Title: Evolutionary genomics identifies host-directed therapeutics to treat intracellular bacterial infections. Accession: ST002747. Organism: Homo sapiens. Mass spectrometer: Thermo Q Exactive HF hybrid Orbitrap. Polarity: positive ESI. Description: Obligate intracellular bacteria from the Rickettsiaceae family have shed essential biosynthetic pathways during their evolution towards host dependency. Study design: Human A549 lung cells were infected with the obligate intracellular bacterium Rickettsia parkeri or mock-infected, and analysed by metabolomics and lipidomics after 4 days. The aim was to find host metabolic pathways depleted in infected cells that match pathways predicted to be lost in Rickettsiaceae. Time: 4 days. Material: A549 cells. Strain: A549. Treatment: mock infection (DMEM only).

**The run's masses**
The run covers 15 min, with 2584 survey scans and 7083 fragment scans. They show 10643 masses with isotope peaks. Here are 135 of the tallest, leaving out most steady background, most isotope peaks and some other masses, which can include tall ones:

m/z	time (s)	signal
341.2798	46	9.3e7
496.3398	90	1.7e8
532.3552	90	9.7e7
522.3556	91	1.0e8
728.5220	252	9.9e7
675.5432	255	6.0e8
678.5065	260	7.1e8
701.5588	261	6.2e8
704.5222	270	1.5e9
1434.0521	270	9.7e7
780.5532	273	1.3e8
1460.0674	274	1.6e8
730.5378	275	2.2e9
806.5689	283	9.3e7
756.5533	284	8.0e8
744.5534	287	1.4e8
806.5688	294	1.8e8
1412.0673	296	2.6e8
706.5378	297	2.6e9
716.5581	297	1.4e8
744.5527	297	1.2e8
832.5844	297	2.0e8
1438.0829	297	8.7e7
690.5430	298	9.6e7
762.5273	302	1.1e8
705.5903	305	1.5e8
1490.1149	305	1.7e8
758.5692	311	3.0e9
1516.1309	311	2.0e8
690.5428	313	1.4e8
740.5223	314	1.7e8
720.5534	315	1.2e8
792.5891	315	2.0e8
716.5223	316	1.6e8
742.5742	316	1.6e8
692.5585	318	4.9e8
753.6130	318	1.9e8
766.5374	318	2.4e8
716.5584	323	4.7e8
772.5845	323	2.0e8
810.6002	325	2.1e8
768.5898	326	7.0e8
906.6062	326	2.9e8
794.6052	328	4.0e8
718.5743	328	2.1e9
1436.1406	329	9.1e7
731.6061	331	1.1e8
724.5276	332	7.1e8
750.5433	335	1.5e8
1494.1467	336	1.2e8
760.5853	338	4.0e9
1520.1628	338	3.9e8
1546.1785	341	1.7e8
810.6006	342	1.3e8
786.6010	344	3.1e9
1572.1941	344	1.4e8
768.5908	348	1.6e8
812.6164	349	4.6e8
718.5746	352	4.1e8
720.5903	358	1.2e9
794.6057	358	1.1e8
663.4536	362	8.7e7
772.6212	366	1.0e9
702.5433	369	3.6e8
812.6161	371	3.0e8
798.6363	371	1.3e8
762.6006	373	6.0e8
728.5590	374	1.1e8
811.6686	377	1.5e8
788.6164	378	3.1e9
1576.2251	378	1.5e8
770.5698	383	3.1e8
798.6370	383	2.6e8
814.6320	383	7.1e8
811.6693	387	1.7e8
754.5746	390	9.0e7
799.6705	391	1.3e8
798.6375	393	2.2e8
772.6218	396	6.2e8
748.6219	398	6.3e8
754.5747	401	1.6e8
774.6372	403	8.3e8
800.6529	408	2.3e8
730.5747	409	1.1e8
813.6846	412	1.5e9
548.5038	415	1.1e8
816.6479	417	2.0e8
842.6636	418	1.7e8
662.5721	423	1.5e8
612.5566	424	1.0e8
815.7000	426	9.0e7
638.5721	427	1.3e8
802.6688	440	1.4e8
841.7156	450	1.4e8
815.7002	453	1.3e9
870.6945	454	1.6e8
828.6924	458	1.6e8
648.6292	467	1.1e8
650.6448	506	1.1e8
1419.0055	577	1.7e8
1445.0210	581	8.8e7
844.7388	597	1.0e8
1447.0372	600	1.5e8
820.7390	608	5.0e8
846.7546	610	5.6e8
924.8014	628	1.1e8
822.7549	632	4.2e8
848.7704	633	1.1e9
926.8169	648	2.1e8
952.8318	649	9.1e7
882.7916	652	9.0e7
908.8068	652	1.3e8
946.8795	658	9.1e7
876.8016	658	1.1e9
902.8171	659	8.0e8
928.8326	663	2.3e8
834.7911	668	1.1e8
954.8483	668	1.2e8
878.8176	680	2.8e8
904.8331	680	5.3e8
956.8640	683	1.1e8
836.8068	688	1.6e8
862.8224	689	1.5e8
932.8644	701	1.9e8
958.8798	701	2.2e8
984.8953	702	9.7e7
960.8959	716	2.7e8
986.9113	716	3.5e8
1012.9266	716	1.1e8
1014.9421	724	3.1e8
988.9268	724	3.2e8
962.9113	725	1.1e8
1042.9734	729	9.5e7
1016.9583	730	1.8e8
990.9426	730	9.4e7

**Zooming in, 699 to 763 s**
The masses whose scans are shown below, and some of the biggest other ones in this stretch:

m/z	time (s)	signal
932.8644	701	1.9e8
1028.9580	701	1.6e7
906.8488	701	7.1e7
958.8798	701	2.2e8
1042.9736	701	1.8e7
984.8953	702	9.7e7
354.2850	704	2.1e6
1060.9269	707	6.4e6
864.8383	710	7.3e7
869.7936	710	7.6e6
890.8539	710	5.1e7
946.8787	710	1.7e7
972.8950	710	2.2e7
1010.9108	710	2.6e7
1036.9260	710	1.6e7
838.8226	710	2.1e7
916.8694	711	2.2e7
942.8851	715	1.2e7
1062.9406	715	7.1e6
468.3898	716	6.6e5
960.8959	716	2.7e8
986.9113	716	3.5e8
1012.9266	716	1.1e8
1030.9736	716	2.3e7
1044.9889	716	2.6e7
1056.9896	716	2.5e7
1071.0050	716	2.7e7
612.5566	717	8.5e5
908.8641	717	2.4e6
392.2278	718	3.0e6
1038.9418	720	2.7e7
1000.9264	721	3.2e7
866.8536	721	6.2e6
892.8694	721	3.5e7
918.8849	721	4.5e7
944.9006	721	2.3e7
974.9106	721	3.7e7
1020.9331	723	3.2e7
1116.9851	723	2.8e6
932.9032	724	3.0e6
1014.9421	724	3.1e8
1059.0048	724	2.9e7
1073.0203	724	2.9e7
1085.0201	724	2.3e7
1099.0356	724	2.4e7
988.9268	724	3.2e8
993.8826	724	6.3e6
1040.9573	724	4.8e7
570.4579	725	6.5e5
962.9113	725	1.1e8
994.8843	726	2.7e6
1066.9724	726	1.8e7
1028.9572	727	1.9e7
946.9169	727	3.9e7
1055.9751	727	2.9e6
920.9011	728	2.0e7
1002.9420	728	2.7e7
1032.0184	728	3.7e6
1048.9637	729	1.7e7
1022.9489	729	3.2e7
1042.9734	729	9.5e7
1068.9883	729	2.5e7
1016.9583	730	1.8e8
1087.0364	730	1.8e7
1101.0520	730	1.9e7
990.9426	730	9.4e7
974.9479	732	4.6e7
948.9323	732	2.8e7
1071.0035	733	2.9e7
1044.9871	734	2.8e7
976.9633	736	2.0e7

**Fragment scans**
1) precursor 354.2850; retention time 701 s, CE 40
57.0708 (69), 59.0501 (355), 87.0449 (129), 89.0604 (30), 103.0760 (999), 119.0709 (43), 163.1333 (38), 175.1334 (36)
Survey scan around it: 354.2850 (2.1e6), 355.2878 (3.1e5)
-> C17H40NO6+; most likely C17H36O6 as [M+NH4]+. No structure assigned. Confidence 0.95. Class: Organooxygen compounds.
Peaks:
- 57.0708 C4H9+
- 59.0501 C3H7O+
- 87.0449 C4H7O2+
- 103.0760 C5H11O2+
- 119.0709 C5H11O3+
Candidates for C17H36O6 [M+NH4]+, with the chance of each:
- 38% CCCCOCCOCCOCOCCOCCOCCCC
- 62% none of these

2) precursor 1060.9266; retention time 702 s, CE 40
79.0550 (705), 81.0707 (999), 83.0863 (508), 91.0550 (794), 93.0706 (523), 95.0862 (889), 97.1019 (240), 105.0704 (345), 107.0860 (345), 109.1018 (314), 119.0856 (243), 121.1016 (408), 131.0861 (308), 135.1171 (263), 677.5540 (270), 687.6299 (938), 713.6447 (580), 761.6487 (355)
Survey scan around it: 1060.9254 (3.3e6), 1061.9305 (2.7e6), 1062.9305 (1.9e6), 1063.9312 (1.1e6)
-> C69H122NO6+; most likely C69H118O6 as [M+NH4]+. No structure assigned. Confidence 0.91.
Peaks:
- 79.0550 C6H7+
- 81.0707 C6H9+
- 83.0863 C6H11+
- 91.0550 C7H7+
- 93.0706 C7H9+
- 95.0862 C7H11+
- 97.1019 C7H13+
- 105.0704 C8H9+
- 107.0860 C8H11+
- 109.1018 C8H13+
- 119.0856 C9H11+
- 121.1016 C9H13+
- 131.0861 C10H11+
- 135.1171 C10H15+
- 677.5540 C45H73O4+
- 761.6487 C51H85O4+

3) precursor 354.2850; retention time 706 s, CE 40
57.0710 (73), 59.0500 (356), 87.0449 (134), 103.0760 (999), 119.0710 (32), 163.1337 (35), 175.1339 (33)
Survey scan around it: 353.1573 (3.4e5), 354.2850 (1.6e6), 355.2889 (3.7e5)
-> C17H40NO6+; most likely C17H36O6 as [M+NH4]+. No structure assigned. Confidence 0.95.
Peaks:
- 57.0710 C4H9+
- 59.0500 C3H7O+
- 87.0449 C4H7O2+
- 103.0760 C5H11O2+
Candidates for C17H36O6 [M+NH4]+, with the chance of each:
- 38% CCCCOCCOCCOCOCCOCCOCCCC
- 62% none of these

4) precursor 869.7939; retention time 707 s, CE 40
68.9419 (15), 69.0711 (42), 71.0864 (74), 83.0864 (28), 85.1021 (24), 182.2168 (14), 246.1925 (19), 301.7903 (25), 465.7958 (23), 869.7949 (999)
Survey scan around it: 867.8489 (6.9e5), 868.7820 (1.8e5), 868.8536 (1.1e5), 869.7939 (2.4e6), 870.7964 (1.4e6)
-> Tentative composition C55H106NaO5+.
Peaks:
- 69.0711 C5H9+
- 71.0864 C5H11+
- 83.0864 C6H11+
- 85.1021 C6H13+
- 869.7949 C55H106NaO5+ (precursor)

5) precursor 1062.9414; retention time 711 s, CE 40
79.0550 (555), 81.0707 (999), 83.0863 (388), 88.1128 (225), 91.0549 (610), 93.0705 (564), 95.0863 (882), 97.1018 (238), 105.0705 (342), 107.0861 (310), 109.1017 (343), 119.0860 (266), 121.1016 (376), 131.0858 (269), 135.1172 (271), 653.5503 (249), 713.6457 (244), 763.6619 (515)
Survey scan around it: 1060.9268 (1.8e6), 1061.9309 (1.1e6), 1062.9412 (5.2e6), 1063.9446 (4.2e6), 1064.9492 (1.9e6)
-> The ion is C69H124NO6+. Confidence 0.93. Class: Glycerolipids.
Peaks:
- 79.0550 C6H7+
- 81.0707 C6H9+
- 83.0863 C6H11+
- 91.0549 C7H7+
- 93.0705 C7H9+
- 95.0863 C7H11+
- 97.1018 C7H13+
- 105.0705 C8H9+
- 107.0861 C8H11+
- 109.1017 C8H13+
- 119.0860 C9H11+
- 121.1016 C9H13+
- 131.0858 C10H11+
- 135.1172 C10H15+

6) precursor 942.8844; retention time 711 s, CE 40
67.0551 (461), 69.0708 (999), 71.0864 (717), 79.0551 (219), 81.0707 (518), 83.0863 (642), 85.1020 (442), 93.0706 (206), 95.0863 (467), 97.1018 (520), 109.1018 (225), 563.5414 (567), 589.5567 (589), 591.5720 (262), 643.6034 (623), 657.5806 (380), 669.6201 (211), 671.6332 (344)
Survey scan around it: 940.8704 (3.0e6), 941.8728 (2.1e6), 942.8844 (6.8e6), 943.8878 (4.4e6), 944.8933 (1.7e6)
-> The ion is C61H116NO5+. This ion alone may not settle the call. Confidence 0.97.
Peaks:
- 67.0551 C5H7+
- 69.0708 C5H9+
- 71.0864 C5H11+
- 79.0551 C6H7+
- 81.0707 C6H9+
- 83.0863 C6H11+
- 85.1020 C6H13+
- 93.0706 C7H9+
- 95.0863 C7H11+
- 97.1018 C7H13+
- 109.1018 C8H13+
- 669.6201 C45H81O3+

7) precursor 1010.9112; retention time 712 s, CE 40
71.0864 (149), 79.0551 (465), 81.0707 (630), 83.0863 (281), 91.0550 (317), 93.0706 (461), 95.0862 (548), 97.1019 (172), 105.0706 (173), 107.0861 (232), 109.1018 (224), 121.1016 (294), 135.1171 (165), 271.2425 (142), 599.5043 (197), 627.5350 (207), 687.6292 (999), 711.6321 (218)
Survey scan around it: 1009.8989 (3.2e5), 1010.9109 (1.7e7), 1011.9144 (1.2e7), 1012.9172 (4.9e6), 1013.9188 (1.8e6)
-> triacylglycerol; TG 62:5; C65H116O6; [M+NH4]+. Sum composition; the individual chains are not resolved.
Peaks:
- 71.0864 C5H11+
- 79.0551 C6H7+
- 81.0707 C6H9+
- 83.0863 C6H11+
- 91.0550 C7H7+
- 93.0706 C7H9+
- 95.0862 C7H11+
- 97.1019 C7H13+
- 105.0706 C8H9+
- 107.0861 C8H11+
- 109.1018 C8H13+
- 121.1016 C9H13+
- 135.1171 C10H15+
- 711.6321 C47H83O4+

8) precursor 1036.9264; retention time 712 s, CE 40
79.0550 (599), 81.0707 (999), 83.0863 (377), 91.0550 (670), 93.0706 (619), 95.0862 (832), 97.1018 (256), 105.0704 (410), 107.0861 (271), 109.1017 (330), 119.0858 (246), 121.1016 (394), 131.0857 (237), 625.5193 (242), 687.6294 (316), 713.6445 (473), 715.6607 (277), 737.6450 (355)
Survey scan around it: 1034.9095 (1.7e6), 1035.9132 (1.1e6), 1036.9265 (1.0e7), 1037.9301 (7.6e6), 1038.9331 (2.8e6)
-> Tentative composition C67H122NO6+.
Peaks:
- 79.0550 C6H7+
- 81.0707 C6H9+
- 83.0863 C6H11+
- 91.0550 C7H7+
- 93.0706 C7H9+
- 95.0862 C7H11+
- 97.1018 C7H13+
- 105.0704 C8H9+
- 107.0861 C8H11+
- 109.1017 C8H13+
- 119.0858 C9H11+
- 121.1016 C9H13+
- 131.0857 C10H11+

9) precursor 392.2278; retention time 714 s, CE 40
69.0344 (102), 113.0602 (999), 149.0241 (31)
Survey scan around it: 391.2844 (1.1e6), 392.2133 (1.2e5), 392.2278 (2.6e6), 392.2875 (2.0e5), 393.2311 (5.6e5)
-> C18H34NO8+; most likely C18H30O8 as [M+NH4]+. No structure assigned. Confidence 0.98.
Peaks:
- 69.0344 C4H5O+
- 113.0602 C6H9O2+
Candidates for C18H30O8 [M+NH4]+, with the chance of each:
- 53% C=C(C)C(=O)OCCOCCOCCOCCOCCOC(=O)C(=C)C
- 47% none of these

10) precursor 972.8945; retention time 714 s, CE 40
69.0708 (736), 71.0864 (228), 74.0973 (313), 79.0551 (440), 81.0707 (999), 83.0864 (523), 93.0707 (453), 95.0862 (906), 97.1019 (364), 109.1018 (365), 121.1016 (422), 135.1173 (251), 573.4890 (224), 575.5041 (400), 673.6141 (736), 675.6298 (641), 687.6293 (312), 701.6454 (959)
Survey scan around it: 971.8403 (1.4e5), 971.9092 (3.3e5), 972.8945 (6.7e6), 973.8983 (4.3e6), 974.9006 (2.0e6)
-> The ion is C62H118NO6+. Confidence 0.98. Class: Glycerolipids.
Peaks:
- 69.0708 C5H9+
- 71.0864 C5H11+
- 79.0551 C6H7+
- 81.0707 C6H9+
- 83.0864 C6H11+
- 93.0707 C7H9+
- 95.0862 C7H11+
- 97.1019 C7H13+
- 109.1018 C8H13+
- 121.1016 C9H13+
- 135.1173 C10H15+

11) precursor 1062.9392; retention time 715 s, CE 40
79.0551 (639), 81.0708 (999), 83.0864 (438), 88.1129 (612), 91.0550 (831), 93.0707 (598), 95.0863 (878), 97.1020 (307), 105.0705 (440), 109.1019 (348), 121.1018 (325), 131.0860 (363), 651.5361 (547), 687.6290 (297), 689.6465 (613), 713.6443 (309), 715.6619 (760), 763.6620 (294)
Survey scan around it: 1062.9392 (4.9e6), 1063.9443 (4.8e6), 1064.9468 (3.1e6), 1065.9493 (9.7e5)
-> The ion is C69H124NO6+. Confidence 0.93. Class: Glycerolipids.
Peaks:
- 79.0551 C6H7+
- 81.0708 C6H9+
- 83.0864 C6H11+
- 91.0550 C7H7+
- 93.0707 C7H9+
- 95.0863 C7H11+
- 97.1020 C7H13+
- 105.0705 C8H9+
- 109.1019 C8H13+
- 121.1018 C9H13+
- 131.0860 C10H11+
- 689.6465 C45H85O4+

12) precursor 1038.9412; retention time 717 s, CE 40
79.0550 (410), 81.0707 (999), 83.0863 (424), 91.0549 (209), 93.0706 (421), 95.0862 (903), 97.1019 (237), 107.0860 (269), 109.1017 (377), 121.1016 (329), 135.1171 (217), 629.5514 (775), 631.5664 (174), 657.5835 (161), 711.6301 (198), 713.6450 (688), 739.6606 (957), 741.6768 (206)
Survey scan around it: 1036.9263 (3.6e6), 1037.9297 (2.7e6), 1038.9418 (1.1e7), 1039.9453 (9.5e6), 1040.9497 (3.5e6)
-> C67H124NO6+; most likely C67H120O6 as [M+NH4]+. No structure assigned. Confidence 0.97. Class: Glycerolipids.
Peaks:
- 79.0550 C6H7+
- 81.0707 C6H9+
- 83.0863 C6H11+
- 91.0549 C7H7+
- 93.0706 C7H9+
- 95.0862 C7H11+
- 97.1019 C7H13+
- 107.0860 C8H11+
- 109.1017 C8H13+
- 121.1016 C9H13+
- 135.1171 C10H15+

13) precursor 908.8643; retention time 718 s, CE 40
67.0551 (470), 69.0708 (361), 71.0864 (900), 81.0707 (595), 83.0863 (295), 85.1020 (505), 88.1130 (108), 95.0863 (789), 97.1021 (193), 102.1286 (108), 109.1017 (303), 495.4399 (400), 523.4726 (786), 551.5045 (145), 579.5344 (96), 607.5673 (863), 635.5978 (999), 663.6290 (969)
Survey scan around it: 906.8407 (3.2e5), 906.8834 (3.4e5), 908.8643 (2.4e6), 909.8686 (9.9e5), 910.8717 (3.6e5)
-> The ion is C57H114NO6+. Confidence 1.00. Class: Glycerolipids.
Peaks:
- 67.0551 C5H7+
- 69.0708 C5H9+
- 71.0864 C5H11+
- 81.0707 C6H9+
- 83.0863 C6H11+
- 85.1020 C6H13+
- 95.0863 C7H11+
- 97.1021 C7H13+
- 109.1017 C8H13+

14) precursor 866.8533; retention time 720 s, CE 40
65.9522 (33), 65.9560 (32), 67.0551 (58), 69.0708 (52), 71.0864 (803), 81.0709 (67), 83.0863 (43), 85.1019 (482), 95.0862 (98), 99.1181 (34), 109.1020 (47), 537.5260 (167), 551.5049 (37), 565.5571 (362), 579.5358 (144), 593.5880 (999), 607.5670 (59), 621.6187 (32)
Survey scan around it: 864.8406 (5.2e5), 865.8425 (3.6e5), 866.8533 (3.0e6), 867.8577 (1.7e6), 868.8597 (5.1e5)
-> Tentative composition C55H112NO5+. Confidence 0.82.
Peaks:
- 67.0551 C5H7+
- 69.0708 C5H9+
- 71.0864 C5H11+
- 81.0709 C6H9+
- 83.0863 C6H11+
- 85.1019 C6H13+
- 95.0862 C7H11+
- 109.1020 C8H13+
- 537.5260 C35H69O3+
- 565.5571 C37H73O3+

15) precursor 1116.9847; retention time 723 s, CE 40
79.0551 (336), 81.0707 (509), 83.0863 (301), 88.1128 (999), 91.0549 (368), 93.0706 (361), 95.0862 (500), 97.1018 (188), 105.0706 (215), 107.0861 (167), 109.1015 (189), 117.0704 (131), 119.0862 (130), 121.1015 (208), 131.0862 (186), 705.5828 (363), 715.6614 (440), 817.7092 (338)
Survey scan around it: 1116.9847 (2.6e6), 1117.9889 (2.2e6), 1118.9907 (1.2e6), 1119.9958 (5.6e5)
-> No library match. No confident formula. Small ions: 131.0862 C10H11+, 121.1015 C9H13+, 119.0862 C9H11+, 117.0704 C9H9+, 109.1015 C8H13+, 107.0861 C8H11+, 105.0706 C8H9+, 97.1018 C7H13+, 95.0862 C7H11+, 93.0706 C7H9+, 91.0549 C7H7+, 88.1128 C5H14N+, 83.0863 C6H11+, 81.0707 C6H9+, 79.0551 C6H7+. Possible markers: 91.0549 (benzyl or tropylium).

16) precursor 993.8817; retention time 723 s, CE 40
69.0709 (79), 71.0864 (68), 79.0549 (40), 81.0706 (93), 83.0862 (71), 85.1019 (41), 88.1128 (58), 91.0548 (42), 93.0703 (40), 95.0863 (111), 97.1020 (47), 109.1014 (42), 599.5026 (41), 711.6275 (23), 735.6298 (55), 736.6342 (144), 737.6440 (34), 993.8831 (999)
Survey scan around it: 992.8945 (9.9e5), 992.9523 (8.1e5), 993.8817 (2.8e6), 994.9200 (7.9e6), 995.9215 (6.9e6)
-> The ion is C63H118NaO6+. Confidence 0.97. Class: Glycerolipids. This ion alone may not settle the call.
Peaks:
- 69.0709 C5H9+
- 71.0864 C5H11+
- 79.0549 C6H7+
- 81.0706 C6H9+
- 83.0862 C6H11+
- 85.1019 C6H13+
- 91.0548 C7H7+
- 93.0703 C7H9+
- 95.0863 C7H11+
- 97.1020 C7H13+
- 109.1014 C8H13+
- 735.6298 C47H84NaO4+
- 737.6440 C47H86NaO4+
- 993.8831 C63H118NaO6+ (precursor)

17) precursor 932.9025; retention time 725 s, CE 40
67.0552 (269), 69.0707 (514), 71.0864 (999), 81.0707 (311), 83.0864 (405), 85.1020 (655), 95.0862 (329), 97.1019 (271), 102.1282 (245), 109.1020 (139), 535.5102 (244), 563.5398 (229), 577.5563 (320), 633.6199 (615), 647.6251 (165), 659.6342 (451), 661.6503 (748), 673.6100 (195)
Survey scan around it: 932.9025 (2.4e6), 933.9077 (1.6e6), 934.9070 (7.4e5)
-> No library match. No confident formula. Small ions: 109.1020 C8H13+, 102.1282 C6H16N+, 97.1019 C7H13+, 95.0862 C7H11+, 85.1020 C6H13+, 83.0864 C6H11+, 81.0707 C6H9+, 71.0864 C5H11+, 69.0707 C5H9+.

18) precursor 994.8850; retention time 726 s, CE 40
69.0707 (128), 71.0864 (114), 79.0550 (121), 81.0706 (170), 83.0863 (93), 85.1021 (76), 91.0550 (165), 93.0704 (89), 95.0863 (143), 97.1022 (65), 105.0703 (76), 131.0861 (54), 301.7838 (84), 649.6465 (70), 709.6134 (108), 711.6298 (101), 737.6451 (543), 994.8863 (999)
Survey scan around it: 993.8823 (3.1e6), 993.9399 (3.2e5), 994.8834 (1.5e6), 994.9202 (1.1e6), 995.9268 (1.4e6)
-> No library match. No confident formula. Small ions: 131.0861 C10H11+, 105.0703 C8H9+, 97.1022 C7H13+, 95.0863 C7H11+, 93.0704 C7H9+, 91.0550 C7H7+, 85.1021 C6H13+, 83.0863 C6H11+, 81.0706 C6H9+, 79.0550 C6H7+, 71.0864 C5H11+, 69.0707 C5H9+. Possible markers: 91.0550 (benzyl or tropylium).

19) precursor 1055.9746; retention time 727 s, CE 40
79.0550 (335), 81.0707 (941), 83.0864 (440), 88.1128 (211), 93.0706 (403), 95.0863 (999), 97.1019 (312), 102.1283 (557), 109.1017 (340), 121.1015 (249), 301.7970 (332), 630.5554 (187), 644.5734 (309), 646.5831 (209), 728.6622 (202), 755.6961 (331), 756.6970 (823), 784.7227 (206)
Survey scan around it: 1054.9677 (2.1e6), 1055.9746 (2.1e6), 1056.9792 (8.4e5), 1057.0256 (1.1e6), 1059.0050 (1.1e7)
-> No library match. No confident formula. Small ions: 121.1015 C9H13+, 109.1017 C8H13+, 102.1283 C6H16N+, 97.1019 C7H13+, 95.0863 C7H11+, 93.0706 C7H9+, 88.1128 C5H14N+, 83.0864 C6H11+, 81.0707 C6H9+, 79.0550 C6H7+.

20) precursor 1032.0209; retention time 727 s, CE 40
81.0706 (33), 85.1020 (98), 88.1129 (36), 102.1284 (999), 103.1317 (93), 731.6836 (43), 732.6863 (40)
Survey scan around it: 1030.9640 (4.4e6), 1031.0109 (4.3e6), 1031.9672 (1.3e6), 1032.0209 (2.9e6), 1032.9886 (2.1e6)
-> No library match. No confident formula. Small ions: 102.1284 C6H16N+, 85.1020 C6H13+.

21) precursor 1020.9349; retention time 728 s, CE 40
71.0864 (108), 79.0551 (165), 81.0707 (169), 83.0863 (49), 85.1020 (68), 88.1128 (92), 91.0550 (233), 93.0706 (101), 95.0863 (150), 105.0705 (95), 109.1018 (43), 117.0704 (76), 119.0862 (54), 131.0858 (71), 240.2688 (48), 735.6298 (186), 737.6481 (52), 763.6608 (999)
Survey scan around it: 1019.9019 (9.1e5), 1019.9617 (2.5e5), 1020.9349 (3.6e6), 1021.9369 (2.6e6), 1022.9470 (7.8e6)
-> Tentative composition C67H122NO5+. This ion alone may not settle the call.

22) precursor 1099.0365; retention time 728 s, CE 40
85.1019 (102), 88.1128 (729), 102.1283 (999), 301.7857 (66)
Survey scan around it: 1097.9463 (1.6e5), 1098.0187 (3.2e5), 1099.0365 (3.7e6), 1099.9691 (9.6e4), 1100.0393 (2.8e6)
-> Tentative composition C71H136NO6+. A better scan would help confirm this. Confidence 0.85.
Peaks:
- 85.1019 C6H13+

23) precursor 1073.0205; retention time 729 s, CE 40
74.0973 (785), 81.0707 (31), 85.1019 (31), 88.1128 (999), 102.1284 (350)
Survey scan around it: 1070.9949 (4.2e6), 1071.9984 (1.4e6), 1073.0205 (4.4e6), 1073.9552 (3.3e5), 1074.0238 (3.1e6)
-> Tentative composition C69H134NO6+. A better scan would help confirm this. Confidence 0.76.

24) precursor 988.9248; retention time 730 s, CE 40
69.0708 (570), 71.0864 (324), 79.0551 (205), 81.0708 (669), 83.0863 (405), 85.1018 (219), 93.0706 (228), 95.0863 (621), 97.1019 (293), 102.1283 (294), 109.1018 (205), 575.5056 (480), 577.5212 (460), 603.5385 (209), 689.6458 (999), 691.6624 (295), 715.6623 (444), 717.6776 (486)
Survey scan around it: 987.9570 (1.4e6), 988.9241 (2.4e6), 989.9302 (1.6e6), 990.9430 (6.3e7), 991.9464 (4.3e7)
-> The ion is C63H122NO6+. Confidence 0.99. Class: Glycerolipids.
Peaks:
- 69.0708 C5H9+
- 71.0864 C5H11+
- 79.0551 C6H7+
- 81.0708 C6H9+
- 83.0863 C6H11+
- 85.1018 C6H13+
- 93.0706 C7H9+
- 95.0863 C7H11+
- 97.1019 C7H13+
- 109.1018 C8H13+
- 575.5056 C37H67O4+
- 577.5212 C37H69O4+
- 603.5385 C39H71O4+
- 691.6624 C45H87O4+
- 715.6623 C47H87O4+

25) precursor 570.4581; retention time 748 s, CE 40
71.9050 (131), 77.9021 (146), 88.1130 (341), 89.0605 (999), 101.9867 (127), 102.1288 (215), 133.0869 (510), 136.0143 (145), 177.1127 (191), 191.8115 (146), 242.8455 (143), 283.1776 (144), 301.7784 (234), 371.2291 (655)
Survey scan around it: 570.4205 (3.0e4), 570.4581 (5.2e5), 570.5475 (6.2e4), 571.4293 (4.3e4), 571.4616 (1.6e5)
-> The ion is C29H64NO9+. Confidence 0.95. Class: Organooxygen compounds. A better scan would help confirm this.
Peaks:
- 89.0605 C4H9O2+
- 133.0869 C6H13O3+
- 177.1127 C8H17O4+
- 283.1776 C12H27O7+
- 371.2291 C16H35O9+

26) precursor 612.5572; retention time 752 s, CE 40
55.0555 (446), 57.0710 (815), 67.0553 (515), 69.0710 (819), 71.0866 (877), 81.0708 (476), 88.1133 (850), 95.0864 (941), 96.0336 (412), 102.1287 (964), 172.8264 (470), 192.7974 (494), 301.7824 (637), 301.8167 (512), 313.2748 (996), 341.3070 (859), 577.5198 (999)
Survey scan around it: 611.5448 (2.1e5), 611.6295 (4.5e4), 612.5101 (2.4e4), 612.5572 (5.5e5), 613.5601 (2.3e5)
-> The ion is C37H74NO5+. Confidence 1.00. Class: Glycerolipids.
Peaks:
- 55.0555 C4H7+
- 57.0710 C4H9+
- 67.0553 C5H7+
- 69.0710 C5H9+
- 71.0866 C5H11+
- 81.0708 C6H9+
- 95.0864 C7H11+
- 313.2748 C19H37O3+
- 341.3070 C21H41O3+

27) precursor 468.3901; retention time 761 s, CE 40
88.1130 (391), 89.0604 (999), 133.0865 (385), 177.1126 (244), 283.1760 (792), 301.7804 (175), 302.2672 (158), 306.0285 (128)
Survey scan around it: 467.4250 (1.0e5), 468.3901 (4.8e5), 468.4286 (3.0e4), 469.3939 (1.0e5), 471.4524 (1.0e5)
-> Tentative composition C24H54NO7+. Confidence 0.77. Class: Organooxygen compounds.
Peaks:
- 283.1760 C12H27O7+

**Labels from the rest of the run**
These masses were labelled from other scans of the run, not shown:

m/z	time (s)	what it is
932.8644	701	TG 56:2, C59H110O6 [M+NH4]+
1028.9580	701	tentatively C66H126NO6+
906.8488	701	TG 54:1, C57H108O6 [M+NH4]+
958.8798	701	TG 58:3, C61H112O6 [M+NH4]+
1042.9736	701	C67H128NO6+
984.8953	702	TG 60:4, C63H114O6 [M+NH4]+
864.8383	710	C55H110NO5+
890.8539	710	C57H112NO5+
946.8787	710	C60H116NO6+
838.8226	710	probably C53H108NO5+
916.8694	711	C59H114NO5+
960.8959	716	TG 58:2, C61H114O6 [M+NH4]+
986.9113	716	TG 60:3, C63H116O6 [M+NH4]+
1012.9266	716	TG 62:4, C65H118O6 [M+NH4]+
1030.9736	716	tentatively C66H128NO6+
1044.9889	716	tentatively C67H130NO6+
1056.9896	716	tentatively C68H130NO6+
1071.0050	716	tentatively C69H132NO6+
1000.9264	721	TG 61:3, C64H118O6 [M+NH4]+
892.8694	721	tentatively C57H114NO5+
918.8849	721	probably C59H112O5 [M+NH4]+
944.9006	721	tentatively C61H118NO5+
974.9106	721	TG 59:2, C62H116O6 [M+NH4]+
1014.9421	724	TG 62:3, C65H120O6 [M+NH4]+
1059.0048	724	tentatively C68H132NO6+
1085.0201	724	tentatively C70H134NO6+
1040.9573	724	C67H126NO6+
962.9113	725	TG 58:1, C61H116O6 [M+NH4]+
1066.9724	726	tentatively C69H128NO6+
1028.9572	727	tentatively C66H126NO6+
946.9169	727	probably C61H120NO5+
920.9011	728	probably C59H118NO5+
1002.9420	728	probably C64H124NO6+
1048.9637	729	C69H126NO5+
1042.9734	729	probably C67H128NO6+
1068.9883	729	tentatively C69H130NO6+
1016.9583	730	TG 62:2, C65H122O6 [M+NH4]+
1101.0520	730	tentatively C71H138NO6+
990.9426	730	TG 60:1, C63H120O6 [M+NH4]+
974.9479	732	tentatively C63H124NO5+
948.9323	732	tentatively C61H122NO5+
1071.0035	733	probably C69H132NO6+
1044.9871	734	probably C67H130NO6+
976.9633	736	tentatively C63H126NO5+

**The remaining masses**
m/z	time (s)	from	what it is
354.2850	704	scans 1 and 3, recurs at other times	probably C17H36O6 [M+NH4]+ (perhaps background, or a peak's tail)
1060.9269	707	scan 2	probably C69H118O6 [M+NH4]+
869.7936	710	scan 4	tentatively C55H106NaO5+
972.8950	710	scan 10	C62H118NO6+
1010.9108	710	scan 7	TG 62:5, C65H116O6 [M+NH4]+
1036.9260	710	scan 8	tentatively C67H122NO6+
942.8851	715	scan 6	probably C61H116NO5+
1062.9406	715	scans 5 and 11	C69H124NO6+
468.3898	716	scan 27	tentatively C24H54NO7+
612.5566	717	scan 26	C37H74NO5+
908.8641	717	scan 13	C57H114NO6+
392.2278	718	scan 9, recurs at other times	probably C18H30O8 [M+NH4]+ (perhaps background, or a peak's tail)
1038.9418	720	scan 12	probably C67H120O6 [M+NH4]+
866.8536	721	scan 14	tentatively C55H112NO5+
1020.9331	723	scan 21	tentatively C67H122NO5+
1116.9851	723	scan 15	unassigned
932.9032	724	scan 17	unassigned
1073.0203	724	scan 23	tentatively C69H134NO6+
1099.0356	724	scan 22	tentatively C71H136NO6+
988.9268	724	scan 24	C63H122NO6+
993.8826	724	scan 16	probably C63H118NaO6+
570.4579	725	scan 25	probably C29H64NO9+
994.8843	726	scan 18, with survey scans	probably an isotope peak of 993.8826
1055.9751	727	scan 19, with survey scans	probably an isotope peak of 1054.9719
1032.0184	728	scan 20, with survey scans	probably an isotope peak of 1031.0117
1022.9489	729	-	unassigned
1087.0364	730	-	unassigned